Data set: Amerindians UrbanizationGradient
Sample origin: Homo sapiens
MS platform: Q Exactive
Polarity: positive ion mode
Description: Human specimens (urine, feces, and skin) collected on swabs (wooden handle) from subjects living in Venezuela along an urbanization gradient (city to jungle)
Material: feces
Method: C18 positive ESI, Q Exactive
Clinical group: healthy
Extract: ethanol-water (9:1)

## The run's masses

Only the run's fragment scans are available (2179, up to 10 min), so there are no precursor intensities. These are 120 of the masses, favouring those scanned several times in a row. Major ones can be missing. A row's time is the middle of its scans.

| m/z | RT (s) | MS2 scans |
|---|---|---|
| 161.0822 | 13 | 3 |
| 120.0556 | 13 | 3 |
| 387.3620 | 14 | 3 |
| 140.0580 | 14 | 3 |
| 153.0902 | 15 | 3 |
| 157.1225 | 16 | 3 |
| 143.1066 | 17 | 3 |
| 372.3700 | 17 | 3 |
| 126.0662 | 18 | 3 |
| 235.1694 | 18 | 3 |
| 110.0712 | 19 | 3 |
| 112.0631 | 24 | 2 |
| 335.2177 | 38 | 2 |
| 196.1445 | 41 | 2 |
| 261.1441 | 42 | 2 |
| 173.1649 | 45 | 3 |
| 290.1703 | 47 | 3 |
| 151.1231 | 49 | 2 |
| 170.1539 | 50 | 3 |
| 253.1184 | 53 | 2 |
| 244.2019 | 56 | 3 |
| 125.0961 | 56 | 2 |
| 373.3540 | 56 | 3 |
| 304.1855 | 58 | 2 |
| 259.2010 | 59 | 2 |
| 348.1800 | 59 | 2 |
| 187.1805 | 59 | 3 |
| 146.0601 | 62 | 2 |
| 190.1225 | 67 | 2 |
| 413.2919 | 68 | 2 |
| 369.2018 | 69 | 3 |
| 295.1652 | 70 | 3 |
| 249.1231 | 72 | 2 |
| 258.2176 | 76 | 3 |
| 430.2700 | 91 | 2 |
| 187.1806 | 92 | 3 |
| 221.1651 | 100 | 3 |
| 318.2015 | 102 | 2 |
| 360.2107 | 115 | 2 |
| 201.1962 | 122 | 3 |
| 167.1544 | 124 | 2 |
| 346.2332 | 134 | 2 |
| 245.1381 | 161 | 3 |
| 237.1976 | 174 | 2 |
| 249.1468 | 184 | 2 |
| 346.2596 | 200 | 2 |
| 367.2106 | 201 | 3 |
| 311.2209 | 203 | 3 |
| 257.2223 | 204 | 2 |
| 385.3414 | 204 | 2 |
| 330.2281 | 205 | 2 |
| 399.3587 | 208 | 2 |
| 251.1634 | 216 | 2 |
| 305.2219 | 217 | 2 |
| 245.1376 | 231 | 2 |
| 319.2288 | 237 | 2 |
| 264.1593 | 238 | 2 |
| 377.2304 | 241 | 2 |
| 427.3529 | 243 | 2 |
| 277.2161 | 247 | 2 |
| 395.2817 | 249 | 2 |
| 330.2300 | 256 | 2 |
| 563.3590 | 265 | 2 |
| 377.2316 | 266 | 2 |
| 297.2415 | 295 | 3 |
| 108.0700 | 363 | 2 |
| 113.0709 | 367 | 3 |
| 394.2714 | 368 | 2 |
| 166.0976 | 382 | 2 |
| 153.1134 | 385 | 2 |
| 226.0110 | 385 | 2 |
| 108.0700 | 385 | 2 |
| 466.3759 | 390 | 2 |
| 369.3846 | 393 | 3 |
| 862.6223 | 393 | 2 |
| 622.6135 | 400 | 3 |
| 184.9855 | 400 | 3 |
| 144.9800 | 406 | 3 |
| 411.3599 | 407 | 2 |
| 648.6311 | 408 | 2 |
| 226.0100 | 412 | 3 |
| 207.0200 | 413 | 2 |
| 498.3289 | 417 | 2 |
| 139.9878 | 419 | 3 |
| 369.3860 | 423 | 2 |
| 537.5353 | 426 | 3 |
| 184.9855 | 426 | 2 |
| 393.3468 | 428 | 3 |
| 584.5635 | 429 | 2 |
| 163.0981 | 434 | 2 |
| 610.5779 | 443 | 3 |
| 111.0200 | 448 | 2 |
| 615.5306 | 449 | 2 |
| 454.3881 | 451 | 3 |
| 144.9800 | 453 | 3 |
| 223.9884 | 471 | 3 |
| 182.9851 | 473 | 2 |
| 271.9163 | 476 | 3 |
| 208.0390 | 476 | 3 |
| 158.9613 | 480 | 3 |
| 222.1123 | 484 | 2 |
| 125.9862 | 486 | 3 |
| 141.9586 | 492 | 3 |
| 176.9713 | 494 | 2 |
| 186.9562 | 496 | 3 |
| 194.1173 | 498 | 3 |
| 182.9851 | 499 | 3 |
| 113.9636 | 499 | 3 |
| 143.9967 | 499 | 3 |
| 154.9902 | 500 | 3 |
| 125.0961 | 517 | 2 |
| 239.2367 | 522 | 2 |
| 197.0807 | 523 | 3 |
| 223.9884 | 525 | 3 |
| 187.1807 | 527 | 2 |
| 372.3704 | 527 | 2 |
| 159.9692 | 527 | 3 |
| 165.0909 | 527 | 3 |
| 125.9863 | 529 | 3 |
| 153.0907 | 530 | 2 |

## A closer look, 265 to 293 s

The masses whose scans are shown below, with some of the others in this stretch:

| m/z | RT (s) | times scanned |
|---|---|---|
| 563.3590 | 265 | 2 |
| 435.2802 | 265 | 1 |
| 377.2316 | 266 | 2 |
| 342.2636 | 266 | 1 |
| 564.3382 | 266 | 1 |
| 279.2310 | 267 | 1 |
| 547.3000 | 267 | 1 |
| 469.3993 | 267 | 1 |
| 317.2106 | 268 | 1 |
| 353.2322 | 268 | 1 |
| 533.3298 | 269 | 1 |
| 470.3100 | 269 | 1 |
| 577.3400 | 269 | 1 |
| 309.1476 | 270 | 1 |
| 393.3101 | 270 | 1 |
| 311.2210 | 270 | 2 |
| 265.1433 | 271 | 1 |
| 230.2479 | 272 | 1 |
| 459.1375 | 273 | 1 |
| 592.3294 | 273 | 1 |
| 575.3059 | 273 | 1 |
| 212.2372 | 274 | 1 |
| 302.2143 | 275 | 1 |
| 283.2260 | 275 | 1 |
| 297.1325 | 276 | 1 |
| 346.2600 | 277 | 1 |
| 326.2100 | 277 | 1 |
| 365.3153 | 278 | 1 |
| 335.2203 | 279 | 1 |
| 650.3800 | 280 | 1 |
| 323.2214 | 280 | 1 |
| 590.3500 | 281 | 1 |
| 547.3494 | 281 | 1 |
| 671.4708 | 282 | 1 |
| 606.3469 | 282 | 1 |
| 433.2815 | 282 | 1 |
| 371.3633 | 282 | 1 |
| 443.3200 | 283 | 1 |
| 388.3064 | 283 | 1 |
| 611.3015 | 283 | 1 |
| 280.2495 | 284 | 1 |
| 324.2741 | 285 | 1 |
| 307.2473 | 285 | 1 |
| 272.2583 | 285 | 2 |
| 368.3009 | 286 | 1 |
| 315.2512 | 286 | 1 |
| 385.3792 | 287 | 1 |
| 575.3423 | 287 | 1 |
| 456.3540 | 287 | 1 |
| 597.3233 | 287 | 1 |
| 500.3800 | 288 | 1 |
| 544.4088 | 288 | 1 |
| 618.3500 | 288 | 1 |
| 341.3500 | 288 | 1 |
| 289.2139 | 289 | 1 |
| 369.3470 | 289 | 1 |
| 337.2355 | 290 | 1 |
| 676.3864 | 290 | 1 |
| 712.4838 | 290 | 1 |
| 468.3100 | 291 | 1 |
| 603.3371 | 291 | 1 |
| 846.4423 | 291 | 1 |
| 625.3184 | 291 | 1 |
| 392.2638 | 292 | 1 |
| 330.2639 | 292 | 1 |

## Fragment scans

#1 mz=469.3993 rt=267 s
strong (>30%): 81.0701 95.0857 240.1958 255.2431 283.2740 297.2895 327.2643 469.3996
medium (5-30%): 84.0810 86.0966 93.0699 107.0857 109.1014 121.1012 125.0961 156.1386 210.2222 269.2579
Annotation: Ion formula probably C27H53N2O4+.
Annotated peaks: m/z 469.3996 C27H53N2O4+ precursor; m/z 327.2643 C18H35N2O3+ (loss of C9H18O); m/z 297.2895 C18H37N2O+ (loss of C9H16O3); m/z 283.2740 C17H35N2O+ (loss of C10H18O3); m/z 269.2579 C16H33N2O+; m/z 255.2431 C15H31N2O+; m/z 240.1958 C14H26NO2+; m/z 210.2222 C14H28N+; m/z 156.1386 C9H18NO+; m/z 125.0961 C8H13O+; m/z 109.1014 C8H13+; m/z 107.0857 C8H11+; m/z 95.0857 C7H11+; m/z 93.0699 C7H9+; m/z 86.0966 C5H12N+; m/z 84.0810 C5H10N+; m/z 81.0701 C6H9+

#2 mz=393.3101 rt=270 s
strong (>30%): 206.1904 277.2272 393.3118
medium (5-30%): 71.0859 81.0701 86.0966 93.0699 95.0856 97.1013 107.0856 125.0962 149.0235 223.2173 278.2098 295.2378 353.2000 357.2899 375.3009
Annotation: Ion formula C23H41N2O3+; adduct and structure open.
Annotated peaks: m/z 393.3118 C23H41N2O3+ precursor; m/z 375.3009 C23H39N2O2+ (loss of H2O); m/z 357.2899 C23H37N2O+ (loss of 2 H2O); m/z 295.2378 C17H31N2O2+ (loss of C6H10O); m/z 277.2272 C17H29N2O+ (loss of C6H12O2); m/z 223.2173 C14H27N2+ (loss of C9H14O3); m/z 206.1904 C14H24N+ (loss of C9H17NO3); m/z 149.0235 C8H5O3+; m/z 125.0962 C8H13O+; m/z 107.0856 C8H11+; m/z 97.1013 C7H13+; m/z 95.0856 C7H11+; m/z 93.0699 C7H9+; m/z 86.0966 C5H12N+; m/z 81.0701 C6H9+; m/z 71.0859 C5H11+

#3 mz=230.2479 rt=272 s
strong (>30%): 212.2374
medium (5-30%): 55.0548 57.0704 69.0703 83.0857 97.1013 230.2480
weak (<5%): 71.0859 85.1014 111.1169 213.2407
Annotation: Ion formula C14H32NO+; adduct and structure open.
Annotated peaks: m/z 230.2480 C14H32NO+ precursor; m/z 212.2374 C14H30N+ (loss of H2O); m/z 97.1013 C7H13+; m/z 83.0857 C6H11+; m/z 69.0703 C5H9+; m/z 57.0704 C4H9+ (loss of C10H23NO); m/z 55.0548 C4H7+

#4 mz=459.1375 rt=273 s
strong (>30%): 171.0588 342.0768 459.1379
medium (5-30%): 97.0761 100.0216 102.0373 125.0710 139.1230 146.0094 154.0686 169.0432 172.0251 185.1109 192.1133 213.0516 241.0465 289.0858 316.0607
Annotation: By mass alone: 172.0251 C6H6NO5+, 139.1230 C8H15N2+, 97.0761 C5H9N2+. Formula: undetermined. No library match.

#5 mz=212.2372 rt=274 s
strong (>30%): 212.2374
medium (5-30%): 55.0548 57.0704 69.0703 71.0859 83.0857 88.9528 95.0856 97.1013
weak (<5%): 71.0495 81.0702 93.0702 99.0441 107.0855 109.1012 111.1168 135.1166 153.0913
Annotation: Ion formula probably C14H30N+.
Annotated peaks: m/z 212.2374 C14H30N+ precursor; m/z 111.1168 C8H15+ (loss of C6H15N); m/z 109.1012 C8H13+; m/z 97.1013 C7H13+ (loss of C7H17N); m/z 95.0856 C7H11+; m/z 83.0857 C6H11+ (loss of C8H19N); m/z 81.0702 C6H9+; m/z 71.0859 C5H11+ (loss of C9H19N); m/z 69.0703 C5H9+ (loss of C9H21N); m/z 57.0704 C4H9+ (loss of C10H21N); m/z 55.0548 C4H7+ (loss of C10H23N)

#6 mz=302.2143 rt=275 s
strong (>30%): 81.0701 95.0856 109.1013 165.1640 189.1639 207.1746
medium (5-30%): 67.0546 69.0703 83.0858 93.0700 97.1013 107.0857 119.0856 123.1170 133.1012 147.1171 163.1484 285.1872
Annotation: Ion formula probably C16H32NO2S+.
Annotated peaks: m/z 285.1872 C16H29O2S+ (loss of NH3); m/z 207.1746 C14H23O+; m/z 189.1639 C14H21+; m/z 165.1640 C12H21+ (loss of C4H11NO2S); m/z 163.1484 C12H19+; m/z 147.1171 C11H15+; m/z 133.1012 C10H13+; m/z 123.1170 C9H15+ (loss of C7H17NO2S); m/z 119.0856 C9H11+; m/z 109.1013 C8H13+ (loss of C8H19NO2S); m/z 107.0857 C8H11+; m/z 97.1013 C7H13+; m/z 95.0856 C7H11+; m/z 93.0700 C7H9+; m/z 83.0858 C6H11+; m/z 81.0701 C6H9+; m/z 69.0703 C5H9+; m/z 67.0546 C5H7+

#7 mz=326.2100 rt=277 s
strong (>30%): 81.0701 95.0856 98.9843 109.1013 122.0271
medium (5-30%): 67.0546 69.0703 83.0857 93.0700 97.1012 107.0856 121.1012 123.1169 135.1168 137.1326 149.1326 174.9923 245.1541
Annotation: By mass alone: 149.1326 C11H17+, 137.1326 C10H17+, 135.1168 C10H15+, 123.1169 C9H15+, 109.1013 C8H13+, 107.0856 C8H11+, 97.1012 C7H13+, 95.0856 C7H11+, 93.0700 C7H9+, 83.0857 C6H11+, 81.0701 C6H9+, 69.0703 C5H9+, 67.0546 C5H7+. Formula: undetermined. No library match.

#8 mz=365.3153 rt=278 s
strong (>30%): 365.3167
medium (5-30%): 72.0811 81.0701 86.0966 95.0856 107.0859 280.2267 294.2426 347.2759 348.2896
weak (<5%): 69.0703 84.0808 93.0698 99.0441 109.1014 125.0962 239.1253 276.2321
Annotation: Ion formula probably C22H41N2O2+.
Annotated peaks: m/z 365.3167 C22H41N2O2+ precursor; m/z 348.2896 C22H38NO2+ (loss of NH3); m/z 294.2426 C18H32NO2+ (loss of C4H9N); m/z 280.2267 C17H30NO2+ (loss of C5H11N); m/z 276.2321 C18H30NO+ (loss of C4H11NO); m/z 125.0962 C8H13O+; m/z 109.1014 C8H13+; m/z 107.0859 C8H11+; m/z 99.0441 C5H7O2+; m/z 95.0856 C7H11+; m/z 93.0698 C7H9+; m/z 86.0966 C5H12N+; m/z 84.0808 C5H10N+; m/z 81.0701 C6H9+; m/z 72.0811 C4H10N+; m/z 69.0703 C5H9+

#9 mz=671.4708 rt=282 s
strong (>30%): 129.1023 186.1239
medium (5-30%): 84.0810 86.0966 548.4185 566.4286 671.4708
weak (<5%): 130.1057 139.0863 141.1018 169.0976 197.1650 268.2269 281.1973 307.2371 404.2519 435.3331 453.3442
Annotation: C33H63N6O8+; most likely C33H62N6O8 as [M+H]+. No structure assigned. Class: Polypeptides.
Annotated peaks: m/z 671.4708 C33H63N6O8+ precursor; m/z 566.4286 C30H56N5O5+ (loss of C3H7NO3); m/z 186.1239 C8H16N3O2+; m/z 129.1023 C6H13N2O+; m/z 86.0966 C5H12N+; m/z 84.0810 C5H10N+

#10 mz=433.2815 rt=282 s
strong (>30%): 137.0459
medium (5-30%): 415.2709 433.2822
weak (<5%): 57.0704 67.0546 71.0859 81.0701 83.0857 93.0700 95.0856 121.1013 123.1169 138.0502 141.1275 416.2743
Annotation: Ion formula probably C23H37N4O4+.
Annotated peaks: m/z 433.2822 C23H37N4O4+ precursor; m/z 415.2709 C23H35N4O3+ (loss of H2O); m/z 137.0459 C5H5N4O+

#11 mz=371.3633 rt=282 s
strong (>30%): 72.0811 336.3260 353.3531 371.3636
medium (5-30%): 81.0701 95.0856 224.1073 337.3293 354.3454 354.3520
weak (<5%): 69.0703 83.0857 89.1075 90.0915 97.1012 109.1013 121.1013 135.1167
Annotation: C22H47N2O2+; most likely C22H46N2O2 as [M+H]+. No structure assigned. Class: Fatty Acyls.
Chance of each structure for C22H46N2O2 [M+H]+: CCCCCCC(O)CCCCCCCCCCC(=O)NCCCCN (in silico), p=0.12; CCCCCCCCC(O)CCCCCCCCC(=O)NCCCCN (in silico), p=0.04; CCCCCCCCCC(O)CCCCCCCC(=O)NCCCCN (in silico), p=0.03; not listed, p=0.81
Annotated peaks: m/z 371.3636 C22H47N2O2+ precursor; m/z 353.3531 C22H45N2O+ (loss of H2O); m/z 336.3260 C22H42NO+ (loss of H2O + NH3); m/z 97.1012 C7H13+; m/z 95.0856 C7H11+; m/z 89.1075 C4H13N2+; m/z 81.0701 C6H9+; m/z 72.0811 C4H10N+

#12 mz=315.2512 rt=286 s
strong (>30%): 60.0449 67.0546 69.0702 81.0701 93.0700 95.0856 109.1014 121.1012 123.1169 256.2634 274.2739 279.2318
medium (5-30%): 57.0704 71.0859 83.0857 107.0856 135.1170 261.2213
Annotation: Tentatively the lipid FA 18:1;O2 (C18H34O4, [M+H]+).
Annotated peaks: m/z 279.2318 C18H31O2+ (loss of 2 H2O); m/z 261.2213 C18H29O+ (loss of 3 H2O); m/z 135.1170 C10H15+; m/z 123.1169 C9H15+ (loss of C9H20O4); m/z 109.1014 C8H13+; m/z 107.0856 C8H11+; m/z 95.0856 C7H11+; m/z 93.0700 C7H9+; m/z 83.0857 C6H11+; m/z 81.0701 C6H9+; m/z 71.0859 C5H11+; m/z 69.0702 C5H9+; m/z 67.0546 C5H7+; m/z 57.0704 C4H9+

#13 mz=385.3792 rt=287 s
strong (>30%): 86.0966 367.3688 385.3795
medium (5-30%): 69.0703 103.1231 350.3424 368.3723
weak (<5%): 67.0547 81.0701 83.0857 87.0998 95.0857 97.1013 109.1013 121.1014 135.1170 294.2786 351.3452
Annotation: Level 3: related to the [M+H]+ ion of 3-hydroxytetradecanoyl cadaverine, CCCCCCCCCCCC(O)CC(=O)NCCCCCN, with +C4H8 (+56.0626 Da). 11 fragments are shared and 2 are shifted. That gives C23H48N2O2 ([M+H]+). Likely change: C4H8 more (longer chain). The scaffold is a hypothesis.
Annotated peaks: m/z 385.3795 C23H49N2O2+ precursor; m/z 367.3688 C23H47N2O+ (loss of H2O); m/z 350.3424 C23H44NO+ (loss of H2O + NH3); m/z 135.1170 C10H15+; m/z 109.1013 C8H13+; m/z 103.1231 C5H15N2+; m/z 97.1013 C7H13+; m/z 86.0966 C5H12N+; m/z 83.0857 C6H11+; m/z 81.0701 C6H9+; m/z 69.0703 C5H9+

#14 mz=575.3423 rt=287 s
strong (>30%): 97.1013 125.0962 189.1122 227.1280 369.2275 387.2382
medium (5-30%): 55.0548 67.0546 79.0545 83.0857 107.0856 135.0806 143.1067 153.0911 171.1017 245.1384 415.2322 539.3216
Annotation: Ion formula probably C29H51O11+.
Annotated peaks: m/z 539.3216 C29H47O9+ (loss of 2 H2O); m/z 415.2322 C21H35O8+ (loss of C8H16O3); m/z 387.2382 C20H35O7+ (loss of C9H16O4); m/z 369.2275 C20H33O6+; m/z 245.1384 C12H21O5+; m/z 227.1280 C12H19O4+; m/z 189.1122 C9H17O4+; m/z 171.1017 C9H15O3+; m/z 153.0911 C9H13O2+; m/z 143.1067 C8H15O2+; m/z 135.0806 C9H11O+; m/z 125.0962 C8H13O+; m/z 107.0856 C8H11+; m/z 97.1013 C7H13+; m/z 83.0857 C6H11+; m/z 79.0545 C6H7+; m/z 67.0546 C5H7+; m/z 55.0548 C4H7+

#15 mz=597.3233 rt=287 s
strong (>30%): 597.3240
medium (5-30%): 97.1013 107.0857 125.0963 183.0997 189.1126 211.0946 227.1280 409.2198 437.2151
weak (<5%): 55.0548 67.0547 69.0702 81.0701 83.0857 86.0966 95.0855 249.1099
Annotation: By mass alone: 107.0857 C8H11+, 97.1013 C7H13+, 95.0855 C7H11+, 86.0966 C5H12N+, 83.0857 C6H11+, 81.0701 C6H9+, 69.0702 C5H9+, 67.0547 C5H7+, 55.0548 C4H7+. Formula: undetermined. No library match.

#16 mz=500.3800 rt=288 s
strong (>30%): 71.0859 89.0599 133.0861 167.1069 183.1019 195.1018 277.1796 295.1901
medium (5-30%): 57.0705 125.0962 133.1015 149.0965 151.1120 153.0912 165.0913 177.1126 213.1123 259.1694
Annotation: C24H54NO9+; most likely C24H50O9 as [M+NH4]+. No structure assigned.
Chance of each structure for C24H50O9 [M+NH4]+: CCCCCCCCOCCOCCOCCOCCOCCOCCOCCOCCO, p=0.36; not listed, p=0.64
Annotated peaks: m/z 259.1694 C17H23O2+; m/z 213.1123 C11H17O4+; m/z 195.1018 C11H15O3+; m/z 183.1019 C10H15O3+; m/z 177.1126 C8H17O4+; m/z 167.1069 C10H15O2+; m/z 165.0913 C10H13O2+; m/z 153.0912 C9H13O2+; m/z 151.1120 C10H15O+; m/z 149.0965 C10H13O+; m/z 133.1015 C10H13+; m/z 133.0861 C6H13O3+; m/z 125.0962 C8H13O+; m/z 89.0599 C4H9O2+; m/z 71.0859 C5H11+; m/z 57.0705 C4H9+

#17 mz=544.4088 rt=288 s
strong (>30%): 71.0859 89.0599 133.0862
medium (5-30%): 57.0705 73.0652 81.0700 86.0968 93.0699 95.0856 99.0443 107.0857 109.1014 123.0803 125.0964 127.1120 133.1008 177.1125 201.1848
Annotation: Tentatively CCCCCCCCOCCOCCOCCOCCOCCOCCOCCOCCOCCO (C26H54O10, [M+NH4]+). Class: Organooxygen compounds.
Chance of each structure for C26H54O10 [M+NH4]+: CCCCCCCCOCCOCCOCCOCCOCCOCCOCCOCCOCCO, p=0.52; CCCCC(CC)COCCOCCOCCOCCOCCOCCOCCOCCOCCO, p=0.07; not listed, p=0.41
Annotated peaks: m/z 201.1848 C12H25O2+; m/z 177.1125 C8H17O4+; m/z 133.1008 C10H13+; m/z 133.0862 C6H13O3+; m/z 127.1120 C8H15O+; m/z 125.0964 C8H13O+; m/z 123.0803 C8H11O+; m/z 109.1014 C8H13+; m/z 107.0857 C8H11+; m/z 99.0443 C5H7O2+; m/z 95.0856 C7H11+; m/z 93.0699 C7H9+; m/z 89.0599 C4H9O2+; m/z 81.0700 C6H9+; m/z 73.0652 C4H9O+; m/z 71.0859 C5H11+; m/z 57.0705 C4H9+

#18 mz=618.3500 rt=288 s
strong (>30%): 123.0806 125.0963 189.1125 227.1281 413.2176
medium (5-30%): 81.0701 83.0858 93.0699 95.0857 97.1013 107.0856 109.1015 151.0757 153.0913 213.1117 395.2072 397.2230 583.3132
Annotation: Mass differences fit H2O + NH3 to 583.3132. By mass alone: 109.1015 C8H13+, 107.0856 C8H11+, 97.1013 C7H13+, 95.0857 C7H11+, 93.0699 C7H9+, 83.0858 C6H11+, 81.0701 C6H9+. Candidate ion formulas, none certain: C30H52NO12+, score 0.18. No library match.

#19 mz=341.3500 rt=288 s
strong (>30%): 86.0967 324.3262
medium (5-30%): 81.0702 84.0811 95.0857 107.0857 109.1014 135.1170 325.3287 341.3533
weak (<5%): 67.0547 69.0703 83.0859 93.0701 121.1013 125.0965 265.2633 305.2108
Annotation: C21H45N2O+; most likely C21H44N2O as [M+H]+. No structure assigned. Class: Fatty Acyls.
Chance of each structure for C21H44N2O [M+H]+: N-(5-aminopentyl)hexadecanamide, CCCCCCCCCCCCCCCC(=O)NCCCCCN (in silico), p=0.12; not listed, p=0.88
Annotated peaks: m/z 341.3533 C21H45N2O+ precursor; m/z 324.3262 C21H42NO+ (loss of NH3); m/z 135.1170 C10H15+; m/z 125.0965 C8H13O+; m/z 109.1014 C8H13+; m/z 107.0857 C8H11+; m/z 95.0857 C7H11+; m/z 93.0701 C7H9+; m/z 86.0967 C5H12N+; m/z 84.0811 C5H10N+; m/z 83.0859 C6H11+; m/z 81.0702 C6H9+; m/z 69.0703 C5H9+; m/z 67.0547 C5H7+

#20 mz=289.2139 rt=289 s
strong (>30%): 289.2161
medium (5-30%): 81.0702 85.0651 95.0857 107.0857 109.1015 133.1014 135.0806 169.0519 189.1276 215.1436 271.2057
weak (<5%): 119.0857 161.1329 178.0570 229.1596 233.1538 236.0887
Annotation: Ion formula probably C19H29O2+.
Annotated peaks: m/z 289.2161 C19H29O2+ precursor; m/z 271.2057 C19H27O+ (loss of H2O); m/z 233.1538 C15H21O2+ (loss of C4H8); m/z 229.1596 C16H21O+ (loss of C3H8O); m/z 215.1436 C15H19O+ (loss of C4H10O); m/z 189.1276 C13H17O+ (loss of C6H12O); m/z 161.1329 C12H17+ (loss of C7H12O2); m/z 135.0806 C9H11O+ (loss of C10H18O); m/z 133.1014 C10H13+ (loss of C9H16O2); m/z 119.0857 C9H11+ (loss of C10H18O2); m/z 109.1015 C8H13+ (loss of C11H16O2); m/z 107.0857 C8H11+ (loss of C11H18O2); m/z 95.0857 C7H11+ (loss of C12H18O2); m/z 85.0651 C5H9O+; m/z 81.0702 C6H9+

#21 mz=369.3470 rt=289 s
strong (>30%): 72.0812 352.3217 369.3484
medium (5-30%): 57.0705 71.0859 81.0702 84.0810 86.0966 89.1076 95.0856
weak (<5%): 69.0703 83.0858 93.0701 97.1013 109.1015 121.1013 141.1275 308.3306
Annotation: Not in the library, but it fragments like palmitoylputrescine (CCCCCCCCCCCCCCCC(=O)NCCCCN) offset by +42.0106 = +C2H2O. (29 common, 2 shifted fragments) So [M+H]+ of C22H44N2O2. The formula is firmer than the structure.
Annotated peaks: m/z 369.3484 C22H45N2O2+ precursor; m/z 352.3217 C22H42NO2+ (loss of NH3); m/z 109.1015 C8H13+; m/z 97.1013 C7H13+; m/z 95.0856 C7H11+; m/z 93.0701 C7H9+; m/z 89.1076 C4H13N2+; m/z 83.0858 C6H11+; m/z 81.0702 C6H9+; m/z 72.0812 C4H10N+; m/z 71.0859 C5H11+; m/z 69.0703 C5H9+; m/z 57.0705 C4H9+

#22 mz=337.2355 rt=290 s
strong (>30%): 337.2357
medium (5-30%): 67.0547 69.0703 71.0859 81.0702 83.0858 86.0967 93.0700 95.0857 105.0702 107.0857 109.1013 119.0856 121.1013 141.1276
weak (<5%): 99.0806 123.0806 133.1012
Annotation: Appears at about the same time as scan 12, and the two masses fit one molecule, C18H34O4, as [M+H]+ there and [M+Na]+ here. Without that clue: By mass alone: 133.1012 C10H13+, 119.0856 C9H11+, 109.1013 C8H13+, 107.0857 C8H11+, 105.0702 C8H9+, 95.0857 C7H11+, 93.0700 C7H9+, 86.0967 C5H12N+, 83.0858 C6H11+, 81.0702 C6H9+, 71.0859 C5H11+, 69.0703 C5H9+, 67.0547 C5H7+. Formula: undetermined. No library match.

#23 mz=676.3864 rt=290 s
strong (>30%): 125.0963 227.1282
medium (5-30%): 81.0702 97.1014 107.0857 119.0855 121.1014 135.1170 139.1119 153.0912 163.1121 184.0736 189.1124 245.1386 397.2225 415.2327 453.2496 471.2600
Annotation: Ion formula probably C33H58NO13+. A better scan would help confirm this.
Annotated peaks: m/z 471.2600 C24H39O9+; m/z 453.2496 C24H37O8+; m/z 415.2327 C21H35O8+; m/z 397.2225 C21H33O7+; m/z 245.1386 C12H21O5+; m/z 227.1282 C12H19O4+; m/z 189.1124 C9H17O4+; m/z 163.1121 C11H15O+; m/z 153.0912 C9H13O2+; m/z 139.1119 C9H15O+; m/z 135.1170 C10H15+; m/z 125.0963 C8H13O+; m/z 119.0855 C9H11+; m/z 107.0857 C8H11+; m/z 97.1014 C7H13+; m/z 81.0702 C6H9+

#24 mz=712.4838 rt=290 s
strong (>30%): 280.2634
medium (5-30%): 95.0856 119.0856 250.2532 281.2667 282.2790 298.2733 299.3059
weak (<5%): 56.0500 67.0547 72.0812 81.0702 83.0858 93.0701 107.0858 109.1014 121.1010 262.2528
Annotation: By mass alone: 119.0856 C9H11+, 95.0856 C7H11+. Formula: undetermined. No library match.

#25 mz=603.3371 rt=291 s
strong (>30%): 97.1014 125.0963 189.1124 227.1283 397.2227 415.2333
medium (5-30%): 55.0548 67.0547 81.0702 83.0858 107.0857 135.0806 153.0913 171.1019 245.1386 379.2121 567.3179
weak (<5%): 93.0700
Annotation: Ion formula probably C30H51O12+.
Annotated peaks: m/z 567.3179 C30H47O10+ (loss of 2 H2O); m/z 415.2333 C21H35O8+ (loss of C9H16O4); m/z 397.2227 C21H33O7+; m/z 379.2121 C21H31O6+; m/z 245.1386 C12H21O5+; m/z 227.1283 C12H19O4+; m/z 189.1124 C9H17O4+; m/z 171.1019 C9H15O3+; m/z 153.0913 C9H13O2+; m/z 135.0806 C9H11O+; m/z 125.0963 C8H13O+; m/z 107.0857 C8H11+; m/z 97.1014 C7H13+; m/z 93.0700 C7H9+; m/z 83.0858 C6H11+; m/z 81.0702 C6H9+; m/z 67.0547 C5H7+; m/z 55.0548 C4H7+

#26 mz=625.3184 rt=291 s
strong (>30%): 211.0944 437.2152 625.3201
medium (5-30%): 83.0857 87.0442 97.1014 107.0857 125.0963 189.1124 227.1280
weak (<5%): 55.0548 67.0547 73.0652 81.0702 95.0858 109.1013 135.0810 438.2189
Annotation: Ion formula probably C30H50NaO12+.
Annotated peaks: m/z 625.3201 C30H50NaO12+ precursor; m/z 227.1280 C12H19O4+; m/z 211.0944 C9H16NaO4+; m/z 189.1124 C9H17O4+; m/z 135.0810 C9H11O+; m/z 125.0963 C8H13O+; m/z 109.1013 C8H13+; m/z 107.0857 C8H11+; m/z 97.1014 C7H13+; m/z 95.0858 C7H11+; m/z 87.0442 C4H7O2+; m/z 83.0857 C6H11+; m/z 81.0702 C6H9+; m/z 73.0652 C4H9O+; m/z 67.0547 C5H7+; m/z 55.0548 C4H7+

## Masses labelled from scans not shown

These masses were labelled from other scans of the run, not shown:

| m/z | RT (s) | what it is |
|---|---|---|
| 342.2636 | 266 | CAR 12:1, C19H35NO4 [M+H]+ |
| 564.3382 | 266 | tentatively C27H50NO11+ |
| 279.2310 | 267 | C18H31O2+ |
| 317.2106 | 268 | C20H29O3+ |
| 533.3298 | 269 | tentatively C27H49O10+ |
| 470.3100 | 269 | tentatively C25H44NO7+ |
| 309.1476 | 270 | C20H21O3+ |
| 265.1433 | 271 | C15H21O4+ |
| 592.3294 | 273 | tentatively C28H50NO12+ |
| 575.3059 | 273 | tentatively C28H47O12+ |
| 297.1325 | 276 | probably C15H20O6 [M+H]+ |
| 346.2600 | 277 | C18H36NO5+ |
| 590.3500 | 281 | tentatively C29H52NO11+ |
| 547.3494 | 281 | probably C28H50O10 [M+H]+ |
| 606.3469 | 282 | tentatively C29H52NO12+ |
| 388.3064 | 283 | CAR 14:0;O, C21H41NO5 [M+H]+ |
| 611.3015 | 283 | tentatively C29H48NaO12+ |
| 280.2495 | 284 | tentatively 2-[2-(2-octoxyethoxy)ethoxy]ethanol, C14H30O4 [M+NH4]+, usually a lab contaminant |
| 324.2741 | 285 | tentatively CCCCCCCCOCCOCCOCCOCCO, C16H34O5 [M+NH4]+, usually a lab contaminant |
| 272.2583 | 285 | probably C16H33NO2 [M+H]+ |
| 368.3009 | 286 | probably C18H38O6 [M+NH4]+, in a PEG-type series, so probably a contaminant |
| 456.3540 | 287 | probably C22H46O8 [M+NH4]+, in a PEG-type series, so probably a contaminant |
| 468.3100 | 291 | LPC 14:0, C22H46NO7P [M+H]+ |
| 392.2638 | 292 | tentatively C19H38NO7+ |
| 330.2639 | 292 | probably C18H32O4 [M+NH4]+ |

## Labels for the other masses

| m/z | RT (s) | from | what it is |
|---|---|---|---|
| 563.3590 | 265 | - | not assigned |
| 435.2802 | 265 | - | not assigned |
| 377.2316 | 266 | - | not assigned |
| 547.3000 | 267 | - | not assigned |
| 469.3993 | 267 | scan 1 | tentatively C27H53N2O4+ |
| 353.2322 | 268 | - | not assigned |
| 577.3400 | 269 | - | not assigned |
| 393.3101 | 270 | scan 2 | C23H41N2O3+ |
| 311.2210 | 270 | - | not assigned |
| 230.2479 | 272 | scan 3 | C14H32NO+ |
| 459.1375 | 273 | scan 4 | not assigned |
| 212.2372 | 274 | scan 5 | tentatively C14H30N+ |
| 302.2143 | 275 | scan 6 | tentatively C16H32NO2S+ |
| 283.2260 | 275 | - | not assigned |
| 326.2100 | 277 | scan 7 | not assigned |
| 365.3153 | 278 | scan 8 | tentatively C22H41N2O2+ |
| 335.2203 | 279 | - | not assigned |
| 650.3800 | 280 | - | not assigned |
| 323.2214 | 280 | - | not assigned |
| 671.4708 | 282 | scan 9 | probably C33H62N6O8 [M+H]+ |
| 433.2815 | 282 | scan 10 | tentatively C23H37N4O4+ |
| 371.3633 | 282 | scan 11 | probably C22H46N2O2 [M+H]+ |
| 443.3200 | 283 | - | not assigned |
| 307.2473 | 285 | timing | probably [M+H]+ of the molecule that gives 324.2741 (tentatively CCCCCCCCOCCOCCOCCOCCO), usually a lab contaminant |
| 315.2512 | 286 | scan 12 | tentatively FA 18:1;O2, C18H34O4 [M+H]+ |
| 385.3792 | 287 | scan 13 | probably C23H48N2O2 [M+H]+ |
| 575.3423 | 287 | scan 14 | tentatively C29H51O11+ |
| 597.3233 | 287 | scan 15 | not assigned |
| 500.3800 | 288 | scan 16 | probably C24H50O9 [M+NH4]+, in a PEG-type series, so probably a contaminant |
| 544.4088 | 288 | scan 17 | tentatively CCCCCCCCOCCOCCOCCOCCOCCOCCOCCOCCOCCO, C26H54O10 [M+NH4]+, usually a lab contaminant |
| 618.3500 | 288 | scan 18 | not assigned |
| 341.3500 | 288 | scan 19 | probably C21H44N2O [M+H]+ |
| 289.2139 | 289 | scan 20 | tentatively C19H29O2+ |
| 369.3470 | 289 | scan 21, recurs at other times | probably C22H44N2O2 [M+H]+ (perhaps background, or a peak's tail) |
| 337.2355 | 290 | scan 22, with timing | probably [M+Na]+ of the molecule that gives 315.2512 (tentatively FA 18:1;O2) |
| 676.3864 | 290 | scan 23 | tentatively C33H58NO13+ |
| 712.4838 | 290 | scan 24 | not assigned |
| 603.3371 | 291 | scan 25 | tentatively C30H51O12+ |
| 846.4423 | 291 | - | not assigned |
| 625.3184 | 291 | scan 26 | tentatively C30H50NaO12+ |

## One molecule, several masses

- At 285 s, 2 masses probably come from one molecule, tentatively CCCCCCCCOCCOCCOCCOCCO (C16H34O5), usually a lab contaminant: 324.2741 [M+NH4]+ and 307.2473 [M+H]+.
- At 286 s, 2 masses probably come from one molecule, tentatively FA 18:1;O2 (C18H34O4): 315.2512 [M+H]+ and 337.2355 [M+Na]+.